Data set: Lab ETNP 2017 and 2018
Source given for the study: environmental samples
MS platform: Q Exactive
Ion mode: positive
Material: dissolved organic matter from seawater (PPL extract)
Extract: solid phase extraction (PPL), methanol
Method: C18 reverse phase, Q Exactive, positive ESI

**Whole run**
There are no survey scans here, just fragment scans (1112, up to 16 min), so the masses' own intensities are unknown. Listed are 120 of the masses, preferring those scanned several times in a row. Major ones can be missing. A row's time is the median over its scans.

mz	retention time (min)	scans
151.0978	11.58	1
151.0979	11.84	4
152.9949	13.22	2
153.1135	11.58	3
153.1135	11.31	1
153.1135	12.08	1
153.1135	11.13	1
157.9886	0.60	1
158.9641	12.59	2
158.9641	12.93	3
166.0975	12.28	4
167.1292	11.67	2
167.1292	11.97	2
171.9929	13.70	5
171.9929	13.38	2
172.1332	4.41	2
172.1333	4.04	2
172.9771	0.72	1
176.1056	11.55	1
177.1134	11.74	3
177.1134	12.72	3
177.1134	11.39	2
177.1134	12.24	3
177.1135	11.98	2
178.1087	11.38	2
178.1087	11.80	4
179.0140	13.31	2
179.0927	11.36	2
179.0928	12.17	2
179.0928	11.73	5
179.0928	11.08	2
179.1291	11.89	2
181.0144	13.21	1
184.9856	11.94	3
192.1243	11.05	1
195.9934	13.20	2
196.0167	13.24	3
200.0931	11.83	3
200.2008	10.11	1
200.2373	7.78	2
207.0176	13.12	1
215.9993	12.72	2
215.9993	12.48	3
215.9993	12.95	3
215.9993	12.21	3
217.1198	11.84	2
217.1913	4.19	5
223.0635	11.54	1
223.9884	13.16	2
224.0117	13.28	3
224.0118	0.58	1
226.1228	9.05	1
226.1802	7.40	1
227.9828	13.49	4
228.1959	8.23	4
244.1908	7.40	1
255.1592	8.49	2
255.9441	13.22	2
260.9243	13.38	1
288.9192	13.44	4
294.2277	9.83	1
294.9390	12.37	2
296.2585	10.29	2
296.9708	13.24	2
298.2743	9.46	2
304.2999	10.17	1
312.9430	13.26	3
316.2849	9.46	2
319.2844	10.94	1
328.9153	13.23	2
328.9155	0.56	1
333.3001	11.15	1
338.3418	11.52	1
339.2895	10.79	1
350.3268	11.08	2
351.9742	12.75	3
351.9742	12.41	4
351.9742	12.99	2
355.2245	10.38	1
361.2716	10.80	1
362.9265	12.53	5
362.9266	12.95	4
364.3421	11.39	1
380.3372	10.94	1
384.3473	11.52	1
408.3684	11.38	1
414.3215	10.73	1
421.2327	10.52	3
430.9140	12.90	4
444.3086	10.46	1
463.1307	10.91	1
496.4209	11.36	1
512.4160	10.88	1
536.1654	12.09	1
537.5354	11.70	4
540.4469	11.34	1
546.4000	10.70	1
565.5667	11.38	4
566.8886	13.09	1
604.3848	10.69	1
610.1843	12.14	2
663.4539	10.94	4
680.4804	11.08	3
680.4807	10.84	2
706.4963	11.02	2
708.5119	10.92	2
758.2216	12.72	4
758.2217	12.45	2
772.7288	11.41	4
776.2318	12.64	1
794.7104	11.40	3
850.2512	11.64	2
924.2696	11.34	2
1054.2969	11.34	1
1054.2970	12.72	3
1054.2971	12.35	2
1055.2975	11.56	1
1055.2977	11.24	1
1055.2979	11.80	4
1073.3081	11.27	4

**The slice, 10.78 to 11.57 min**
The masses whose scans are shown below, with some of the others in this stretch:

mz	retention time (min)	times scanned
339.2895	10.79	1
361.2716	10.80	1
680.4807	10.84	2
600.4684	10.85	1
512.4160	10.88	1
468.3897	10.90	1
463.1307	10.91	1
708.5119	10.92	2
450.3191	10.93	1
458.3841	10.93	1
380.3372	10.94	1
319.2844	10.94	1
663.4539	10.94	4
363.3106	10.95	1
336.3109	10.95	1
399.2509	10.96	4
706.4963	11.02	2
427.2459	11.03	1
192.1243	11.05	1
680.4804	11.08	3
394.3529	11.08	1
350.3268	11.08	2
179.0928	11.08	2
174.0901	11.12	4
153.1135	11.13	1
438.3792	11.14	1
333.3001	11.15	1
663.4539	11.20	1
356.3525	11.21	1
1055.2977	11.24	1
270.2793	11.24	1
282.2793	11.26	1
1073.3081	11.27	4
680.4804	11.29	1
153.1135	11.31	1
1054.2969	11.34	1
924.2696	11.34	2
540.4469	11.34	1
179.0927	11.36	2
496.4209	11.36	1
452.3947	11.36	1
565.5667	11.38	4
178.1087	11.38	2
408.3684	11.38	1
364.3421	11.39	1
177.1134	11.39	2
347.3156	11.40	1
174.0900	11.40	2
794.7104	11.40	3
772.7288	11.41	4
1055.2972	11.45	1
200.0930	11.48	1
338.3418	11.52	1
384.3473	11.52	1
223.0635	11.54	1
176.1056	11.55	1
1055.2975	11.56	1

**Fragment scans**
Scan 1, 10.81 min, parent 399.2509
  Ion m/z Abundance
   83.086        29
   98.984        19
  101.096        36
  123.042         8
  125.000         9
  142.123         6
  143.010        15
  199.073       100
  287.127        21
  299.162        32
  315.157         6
C18H39O7P, [M+H]+: Tri(butoxyethyl)phosphate or an isomer (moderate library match). CCCCOCCOP(=O)(OCCOCCCC)OCCOCCCC. Belongs to Organic phosphoric acids and derivatives.
Peak formulas, by exact mass:
  83.086 C6H11+
  98.984 H4O4P+
  101.096 C6H13O+
  125.000 C2H6O4P+
  143.010 C2H8O5P+
  199.073 C6H16O5P+
  299.162 C12H28O6P+ loss of C6H12O

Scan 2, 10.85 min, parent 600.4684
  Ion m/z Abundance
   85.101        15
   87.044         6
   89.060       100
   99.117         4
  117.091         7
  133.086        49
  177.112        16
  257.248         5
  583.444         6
Likely formula C30H62O10 ([M+NH4]+, ion C30H66NO10+). Confidence 0.96. Class: Organooxygen compounds.
Ranked candidates for C30H62O10 [M+NH4]+:
  CCCCCCCCCCOCC(C)OCC(C)OCCOCCOCCOCCOCCOCCOCCO (51%)
  Polidocanol, CCCCCCCCCCCCOCCOCCOCCOCCOCCOCCOCCOCCOCCO (3%)
  something else (46%)
Peak formulas, by exact mass:
  85.101 C6H13+
  87.044 C4H7O2+
  89.060 C4H9O2+
  99.117 C7H15+
  117.091 C6H13O2+
  133.086 C6H13O3+
  177.112 C8H17O4+
  257.248 C16H33O2+
  583.444 C30H63O10+ loss of NH3

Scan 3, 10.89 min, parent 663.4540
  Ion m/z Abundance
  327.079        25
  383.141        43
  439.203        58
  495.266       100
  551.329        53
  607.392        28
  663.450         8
Neutral formula C42H63O4P ([M+H]+); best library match Tris(2,4-di-tert-butylphenyl)phosphate, SMILES c1(C(C)(C)C)ccc(OP(=O)(Oc2ccc(C(C)(C)C)cc2C(C)(C)C)Oc2ccc(C(C)(C)C)cc2C(C)(C)C)c(C(C)(C)C)c1. Regioisomers cannot be ruled out by MS2.
Peak formulas, by exact mass:
  383.141 C22H24O4P+
  439.203 C26H32O4P+
  495.266 C30H40O4P+ loss of C12H24
  551.329 C34H48O4P+ loss of C8H16
  607.392 C38H56O4P+ loss of C4H8
  663.450 C42H64O4P+ (precursor)

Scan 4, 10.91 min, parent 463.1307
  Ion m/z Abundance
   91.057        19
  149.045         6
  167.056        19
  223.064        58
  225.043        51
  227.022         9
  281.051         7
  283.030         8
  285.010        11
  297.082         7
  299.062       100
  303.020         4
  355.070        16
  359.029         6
Likely siloxane background ion. Confidence 0.92.

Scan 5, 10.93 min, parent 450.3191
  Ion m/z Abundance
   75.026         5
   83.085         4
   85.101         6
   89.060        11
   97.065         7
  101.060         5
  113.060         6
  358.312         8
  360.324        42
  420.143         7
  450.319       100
Ion formula C24H45NNaO5+; adduct and structure open. This ion alone may not settle the call. Confidence 0.94.
Peak formulas, by exact mass:
  83.085 C6H11+
  85.101 C6H13+
  97.065 C6H9O+
  101.060 C5H9O2+
  113.060 C6H9O2+
  358.312 C24H40NO+
  360.324 C22H43NNaO+ loss of C2H2O4
  450.319 C24H45NNaO5+ (precursor)

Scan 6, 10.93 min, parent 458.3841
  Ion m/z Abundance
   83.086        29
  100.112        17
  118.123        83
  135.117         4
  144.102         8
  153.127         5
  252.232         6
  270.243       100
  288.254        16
Ion formula C26H52NO5+; adduct and structure open. Confidence 1.00. Class: Fatty Acyls.
Peak formulas, by exact mass:
  83.086 C6H11+
  100.112 C6H14N+
  118.123 C6H16NO+
  135.117 C10H15+
  144.102 C7H14NO2+
  153.127 C10H17O+
  252.232 C16H30NO+
  270.243 C16H32NO2+ loss of C10H20O3
  288.254 C16H34NO3+ loss of C10H18O2

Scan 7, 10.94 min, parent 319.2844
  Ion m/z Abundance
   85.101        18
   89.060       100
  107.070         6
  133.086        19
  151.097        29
Tentative: Triethylene Glycol Monododecyl Ether (C18H38O4, [M+H]+), C(COCCOCCCCCCCCCCCC)OCCO, or a close isomer. Chain, branch and double-bond positions are not determined.
Peak formulas, by exact mass:
  85.101 C6H13+
  107.070 C4H11O3+
  151.097 C6H15O4+ loss of C12H24

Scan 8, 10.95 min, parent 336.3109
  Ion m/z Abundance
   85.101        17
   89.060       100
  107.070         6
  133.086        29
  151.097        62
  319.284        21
Comes out with scan 7, and the two masses fit one molecule, C18H38O4, as [M+H]+ there and [M+NH4]+ here. Likely Triethylene Glycol Monododecyl Ether, CCCCCCCCCCCCOCCOCCOCCO or a close isomer (C18H38O4, [M+NH4]+). Confidence 0.72. Class: Organooxygen compounds.
Peak formulas, by exact mass:
  85.101 C6H13+
  107.070 C4H11O3+
  151.097 C6H15O4+ loss of C12H27N
  319.284 C18H39O4+ loss of NH3

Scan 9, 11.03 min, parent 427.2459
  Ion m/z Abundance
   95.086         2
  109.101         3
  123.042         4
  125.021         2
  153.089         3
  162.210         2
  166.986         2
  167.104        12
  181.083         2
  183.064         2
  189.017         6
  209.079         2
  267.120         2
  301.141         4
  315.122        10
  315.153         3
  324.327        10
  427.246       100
Likely formula C24H36O5 ([M+Na]+, ion C24H36NaO5+). Confidence 0.92. Class: Benzene and substituted derivatives.
Peak formulas, by exact mass:
  95.086 C7H11+
  109.101 C8H13+
  123.042 C5H8NaO2+
  125.021 C4H6NaO3+
  153.089 C7H14NaO2+
  167.104 C8H16NaO2+
  181.083 C8H14NaO3+
  189.017 C8H6NaO4+
  209.079 C9H14NaO4+
  267.120 C12H20NaO5+ loss of C12H16
  301.141 C16H22NaO4+ loss of C8H14O
  315.122 C16H20NaO5+ loss of C8H16
  427.246 C24H36NaO5+ (precursor)

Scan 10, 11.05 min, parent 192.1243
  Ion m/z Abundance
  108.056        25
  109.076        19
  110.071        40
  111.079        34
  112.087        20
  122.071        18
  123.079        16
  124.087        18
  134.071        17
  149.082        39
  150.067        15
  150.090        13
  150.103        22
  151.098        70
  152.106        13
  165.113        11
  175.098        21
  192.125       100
Ion formula C9H14N5+; adduct and structure open. Confidence 0.98.
Peak formulas, by exact mass:
  108.056 C5H6N3+ loss of C4H8N2
  109.076 C6H9N2+ loss of C3H5N3
  110.071 C5H8N3+ loss of C4H6N2
  112.087 C5H10N3+ loss of C4H4N2
  122.071 C6H8N3+ loss of C3H6N2
  123.079 C6H9N3+•
  124.087 C6H10N3+ loss of C3H4N2
  134.071 C7H8N3+ loss of C2H6N2
  149.082 C7H9N4+ loss of C2H5N
  150.090 C7H10N4+•
  150.103 C8H12N3+ loss of CH2N2
  151.098 C7H11N4+ loss of C2H3N
  152.106 C7H12N4+•
  165.113 C8H13N4+ loss of HCN
  175.098 C9H11N4+ loss of NH3
  192.125 C9H14N5+ (precursor)

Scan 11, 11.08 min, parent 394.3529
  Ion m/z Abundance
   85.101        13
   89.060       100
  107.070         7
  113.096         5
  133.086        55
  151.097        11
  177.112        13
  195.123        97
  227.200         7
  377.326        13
Likely formula C21H44O5 ([M+NH4]+, ion C21H48NO5+). Confidence 0.97. Class: Organooxygen compounds.
Ranked candidates for C21H44O5 [M+NH4]+:
  2-[2-[2-(2-tridecoxyethoxy)ethoxy]ethoxy]ethanol, CCCCCCCCCCCCCOCCOCCOCCOCCO (13%)
  2-[2-[2-(2-tridecan-7-yloxyethoxy)ethoxy]ethoxy]ethanol, CCCCCCC(CCCCCC)OCCOCCOCCOCCO (6%)
  CCCCCCCCCCCC(C)OCCOCCOCCOCCO (in silico) (4%)
  something else (77%)
Peak formulas, by exact mass:
  85.101 C6H13+
  107.070 C4H11O3+
  113.096 C7H13O+
  151.097 C6H15O4+
  195.123 C8H19O5+ loss of C13H29N
  377.326 C21H45O5+ loss of NH3

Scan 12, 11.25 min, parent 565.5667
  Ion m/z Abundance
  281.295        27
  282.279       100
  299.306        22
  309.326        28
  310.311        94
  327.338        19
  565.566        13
Likely N-[2-(hexadecanoylamino)ethyl]octadecanamide, CCCCCCCCCCCCCCCCCC(=O)NCCNC(=O)CCCCCCCCCCCCCCC or a close isomer (C36H72N2O2, [M+H]+). Confidence 0.73. Class: Fatty Acyls.
Peak formulas, by exact mass:
  281.295 C18H37N2+
  282.279 C18H36NO+
  299.306 C18H39N2O+
  309.326 C20H41N2+
  310.311 C20H40NO+
  327.338 C20H43N2O+
  565.566 C36H73N2O2+ (precursor)

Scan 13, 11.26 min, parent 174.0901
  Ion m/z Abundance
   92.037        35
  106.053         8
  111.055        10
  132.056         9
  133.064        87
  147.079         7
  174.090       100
Unknown.

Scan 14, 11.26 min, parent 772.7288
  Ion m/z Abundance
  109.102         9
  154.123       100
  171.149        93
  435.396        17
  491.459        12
Unknown.

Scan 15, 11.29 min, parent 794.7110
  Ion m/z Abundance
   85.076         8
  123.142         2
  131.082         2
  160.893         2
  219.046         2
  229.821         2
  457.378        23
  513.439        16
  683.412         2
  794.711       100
No annotation.

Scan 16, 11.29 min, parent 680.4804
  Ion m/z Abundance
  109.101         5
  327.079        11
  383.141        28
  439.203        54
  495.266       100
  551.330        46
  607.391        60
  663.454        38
Likely Tris(2,4-di-tert-butylphenyl)phosphate, CC(C)(C)c1ccc(OP(=O)(Oc2ccc(C(C)(C)C)cc2C(C)(C)C)Oc2ccc(C(C)(C)C)cc2C(C)(C)C)c(C(C)(C)C)c1 (C42H63O4P, [M+NH4]+). Confidence 0.84. Class: Organic phosphoric acids and derivatives.
Ranked candidates for C42H63O4P [M+NH4]+:
  Tris(2,4-di-tert-butylphenyl)phosphate, CC(C)(C)c1ccc(OP(=O)(Oc2ccc(C(C)(C)C)cc2C(C)(C)C)Oc2ccc(C(C)(C)C)cc2C(C)(C)C)c(C(C)(C)C)c1 (84%)
  something else (16%)
Peak formulas, by exact mass:
  109.101 C8H13+
  327.079 C18H16O4P+
  383.141 C22H24O4P+
  439.203 C26H32O4P+
  495.266 C30H40O4P+ loss of C12H27N
  551.330 C34H48O4P+ loss of C8H19N
  607.391 C38H56O4P+ loss of C4H11N
  663.454 C42H64O4P+ loss of NH3

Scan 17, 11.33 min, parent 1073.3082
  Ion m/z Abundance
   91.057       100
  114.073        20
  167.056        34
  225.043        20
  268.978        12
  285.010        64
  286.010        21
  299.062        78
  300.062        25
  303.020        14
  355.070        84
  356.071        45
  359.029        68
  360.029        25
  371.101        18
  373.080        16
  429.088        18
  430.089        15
Likely siloxane background ion. Confidence 0.95.

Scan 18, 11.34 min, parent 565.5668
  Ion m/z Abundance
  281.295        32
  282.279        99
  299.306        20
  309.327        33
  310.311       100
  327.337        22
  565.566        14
Likely N-[2-(hexadecanoylamino)ethyl]octadecanamide, CCCCCCCCCCCCCCCCCC(=O)NCCNC(=O)CCCCCCCCCCCCCCC or a close isomer (C36H72N2O2, [M+H]+). Confidence 0.73. Class: Fatty Acyls.
Peak formulas, by exact mass:
  281.295 C18H37N2+
  282.279 C18H36NO+
  299.306 C18H39N2O+
  309.327 C20H41N2+
  310.311 C20H40NO+
  327.337 C20H43N2O+
  565.566 C36H73N2O2+ (precursor)

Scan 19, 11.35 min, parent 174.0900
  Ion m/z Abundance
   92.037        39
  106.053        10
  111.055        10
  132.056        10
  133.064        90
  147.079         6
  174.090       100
No annotation.

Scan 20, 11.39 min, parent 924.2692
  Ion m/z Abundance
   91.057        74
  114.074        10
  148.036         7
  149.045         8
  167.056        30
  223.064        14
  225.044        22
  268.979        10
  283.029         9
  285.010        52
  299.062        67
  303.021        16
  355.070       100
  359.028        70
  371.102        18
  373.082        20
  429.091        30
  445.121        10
Likely siloxane background ion. Confidence 0.95.

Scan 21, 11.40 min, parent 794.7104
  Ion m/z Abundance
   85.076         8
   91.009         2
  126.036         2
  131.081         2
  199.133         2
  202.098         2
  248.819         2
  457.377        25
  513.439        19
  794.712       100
Unassigned.

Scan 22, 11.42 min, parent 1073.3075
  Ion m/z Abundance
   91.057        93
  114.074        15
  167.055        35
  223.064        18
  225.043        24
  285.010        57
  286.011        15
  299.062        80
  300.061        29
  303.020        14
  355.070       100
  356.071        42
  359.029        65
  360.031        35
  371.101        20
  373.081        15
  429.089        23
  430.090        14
Likely siloxane background ion. Confidence 0.95.

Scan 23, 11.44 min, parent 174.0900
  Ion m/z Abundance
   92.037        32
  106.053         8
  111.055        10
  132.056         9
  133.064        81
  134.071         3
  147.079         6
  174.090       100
No confident match or formula.

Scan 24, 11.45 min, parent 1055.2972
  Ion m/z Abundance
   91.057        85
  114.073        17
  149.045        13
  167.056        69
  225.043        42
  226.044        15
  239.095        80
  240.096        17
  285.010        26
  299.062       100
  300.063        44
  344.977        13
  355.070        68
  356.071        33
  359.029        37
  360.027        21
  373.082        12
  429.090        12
Likely siloxane background ion. Confidence 0.95.

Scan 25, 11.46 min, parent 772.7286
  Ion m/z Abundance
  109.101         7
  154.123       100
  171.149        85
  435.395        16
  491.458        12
Unassigned.

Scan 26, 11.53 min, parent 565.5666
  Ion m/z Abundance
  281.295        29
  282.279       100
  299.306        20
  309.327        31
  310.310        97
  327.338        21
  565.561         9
Likely N-[2-(hexadecanoylamino)ethyl]octadecanamide, CCCCCCCCCCCCCCCCCC(=O)NCCNC(=O)CCCCCCCCCCCCCCC or a close isomer (C36H72N2O2, [M+H]+). Confidence 0.73. Class: Fatty Acyls.
Peak formulas, by exact mass:
  281.295 C18H37N2+
  282.279 C18H36NO+
  299.306 C18H39N2O+
  309.327 C20H41N2+
  310.310 C20H40NO+
  327.338 C20H43N2O+
  565.561 C36H73N2O2+ (precursor)

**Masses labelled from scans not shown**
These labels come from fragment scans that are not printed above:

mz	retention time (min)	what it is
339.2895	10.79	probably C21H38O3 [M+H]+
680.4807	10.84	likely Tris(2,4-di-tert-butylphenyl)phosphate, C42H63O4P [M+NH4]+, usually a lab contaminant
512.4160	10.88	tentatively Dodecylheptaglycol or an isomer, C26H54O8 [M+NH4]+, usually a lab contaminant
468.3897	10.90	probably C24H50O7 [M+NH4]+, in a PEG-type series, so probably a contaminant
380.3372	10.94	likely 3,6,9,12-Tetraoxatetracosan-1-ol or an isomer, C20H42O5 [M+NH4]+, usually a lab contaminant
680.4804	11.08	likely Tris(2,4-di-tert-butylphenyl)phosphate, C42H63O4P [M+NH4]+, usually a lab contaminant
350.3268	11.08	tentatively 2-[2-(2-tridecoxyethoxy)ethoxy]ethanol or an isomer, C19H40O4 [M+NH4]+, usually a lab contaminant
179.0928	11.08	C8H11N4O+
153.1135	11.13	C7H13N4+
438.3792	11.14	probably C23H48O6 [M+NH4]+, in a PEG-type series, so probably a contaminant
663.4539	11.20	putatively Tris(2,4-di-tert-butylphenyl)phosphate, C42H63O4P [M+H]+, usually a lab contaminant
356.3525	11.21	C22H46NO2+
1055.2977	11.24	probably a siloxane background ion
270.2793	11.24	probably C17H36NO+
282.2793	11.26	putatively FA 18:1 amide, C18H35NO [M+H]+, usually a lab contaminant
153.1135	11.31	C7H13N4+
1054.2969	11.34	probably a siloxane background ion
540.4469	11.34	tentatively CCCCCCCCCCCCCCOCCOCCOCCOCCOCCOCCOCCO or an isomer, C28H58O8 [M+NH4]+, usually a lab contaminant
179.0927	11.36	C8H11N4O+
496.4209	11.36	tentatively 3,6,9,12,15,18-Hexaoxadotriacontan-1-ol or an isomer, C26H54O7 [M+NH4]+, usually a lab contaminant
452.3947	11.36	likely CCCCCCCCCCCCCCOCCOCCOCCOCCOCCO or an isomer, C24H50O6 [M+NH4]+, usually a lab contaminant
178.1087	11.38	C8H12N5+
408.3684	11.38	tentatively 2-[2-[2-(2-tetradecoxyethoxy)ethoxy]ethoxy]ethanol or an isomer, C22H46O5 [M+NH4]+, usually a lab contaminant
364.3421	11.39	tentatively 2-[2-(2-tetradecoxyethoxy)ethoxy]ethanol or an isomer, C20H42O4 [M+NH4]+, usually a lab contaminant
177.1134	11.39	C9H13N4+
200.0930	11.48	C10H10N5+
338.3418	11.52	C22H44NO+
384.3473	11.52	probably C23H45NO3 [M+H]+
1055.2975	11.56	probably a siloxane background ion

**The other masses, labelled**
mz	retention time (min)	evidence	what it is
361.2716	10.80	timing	probably [M+Na]+ of the molecule that gives 339.2895 (C21H38O3)
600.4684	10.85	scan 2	probably C30H62O10 [M+NH4]+, in a PEG-type series, so probably a contaminant
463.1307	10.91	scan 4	probably a siloxane background ion
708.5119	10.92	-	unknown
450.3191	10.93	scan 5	probably C24H45NNaO5+
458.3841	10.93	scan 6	C26H52NO5+
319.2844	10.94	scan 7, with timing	probably [M+H]+ of the molecule that gives 336.3109 (likely Triethylene Glycol Monododecyl Ether or an isomer), usually a lab contaminant
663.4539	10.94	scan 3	putatively Tris(2,4-di-tert-butylphenyl)phosphate, C42H63O4P [M+H]+, usually a lab contaminant
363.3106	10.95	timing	probably [M+H]+ of the molecule that gives 380.3372 (likely 3,6,9,12-Tetraoxatetracosan-1-ol or an isomer), usually a lab contaminant
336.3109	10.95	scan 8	likely Triethylene Glycol Monododecyl Ether or an isomer, C18H38O4 [M+NH4]+, usually a lab contaminant
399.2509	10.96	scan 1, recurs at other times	tentatively Tri(butoxyethyl)phosphate or an isomer, C18H39O7P [M+H]+, usually a lab contaminant (perhaps background, or a peak's tail)
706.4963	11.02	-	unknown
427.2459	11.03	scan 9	probably C24H36O5 [M+Na]+
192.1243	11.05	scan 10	C9H14N5+
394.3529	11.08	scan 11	probably C21H44O5 [M+NH4]+, in a PEG-type series, so probably a contaminant
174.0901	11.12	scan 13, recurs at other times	unknown (perhaps background, or a peak's tail)
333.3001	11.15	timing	probably [M+H]+ of the molecule that gives 350.3268 (tentatively 2-[2-(2-tridecoxyethoxy)ethoxy]ethanol or an isomer), usually a lab contaminant
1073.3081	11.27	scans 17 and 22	probably a siloxane background ion
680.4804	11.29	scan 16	likely Tris(2,4-di-tert-butylphenyl)phosphate, C42H63O4P [M+NH4]+, usually a lab contaminant
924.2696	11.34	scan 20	probably a siloxane background ion
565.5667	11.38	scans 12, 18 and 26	likely N-[2-(hexadecanoylamino)ethyl]octadecanamide or an isomer, C36H72N2O2 [M+H]+, usually a lab contaminant
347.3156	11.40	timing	probably [M+H]+ of the molecule that gives 364.3421 (tentatively 2-[2-(2-tetradecoxyethoxy)ethoxy]ethanol or an isomer), usually a lab contaminant
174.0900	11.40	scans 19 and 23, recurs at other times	unknown (perhaps background, or a peak's tail)
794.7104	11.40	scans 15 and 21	unknown
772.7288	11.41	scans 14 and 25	unknown
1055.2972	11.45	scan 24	probably a siloxane background ion
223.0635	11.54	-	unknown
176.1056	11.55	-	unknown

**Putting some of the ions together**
- At 10.79 min, 2 masses probably come from one molecule, C21H38O3: 339.2895 [M+H]+ and 361.2716 [M+Na]+.
- At 10.94 min, 2 masses probably come from one molecule, likely 3,6,9,12-Tetraoxatetracosan-1-ol or an isomer (C20H42O5), usually a lab contaminant: 380.3372 [M+NH4]+ and 363.3106 [M+H]+.
- At 10.95 min, 2 masses probably come from one molecule, likely Triethylene Glycol Monododecyl Ether or an isomer (C18H38O4), usually a lab contaminant: 336.3109 [M+NH4]+ and 319.2844 [M+H]+.
- At 11.08 min, 2 masses probably come from one molecule, tentatively 2-[2-(2-tridecoxyethoxy)ethoxy]ethanol or an isomer (C19H40O4), usually a lab contaminant: 350.3268 [M+NH4]+ and 333.3001 [M+H]+.
- At 11.39 min, 2 masses probably come from one molecule, tentatively 2-[2-(2-tetradecoxyethoxy)ethoxy]ethanol or an isomer (C20H42O4), usually a lab contaminant: 364.3421 [M+NH4]+ and 347.3156 [M+H]+.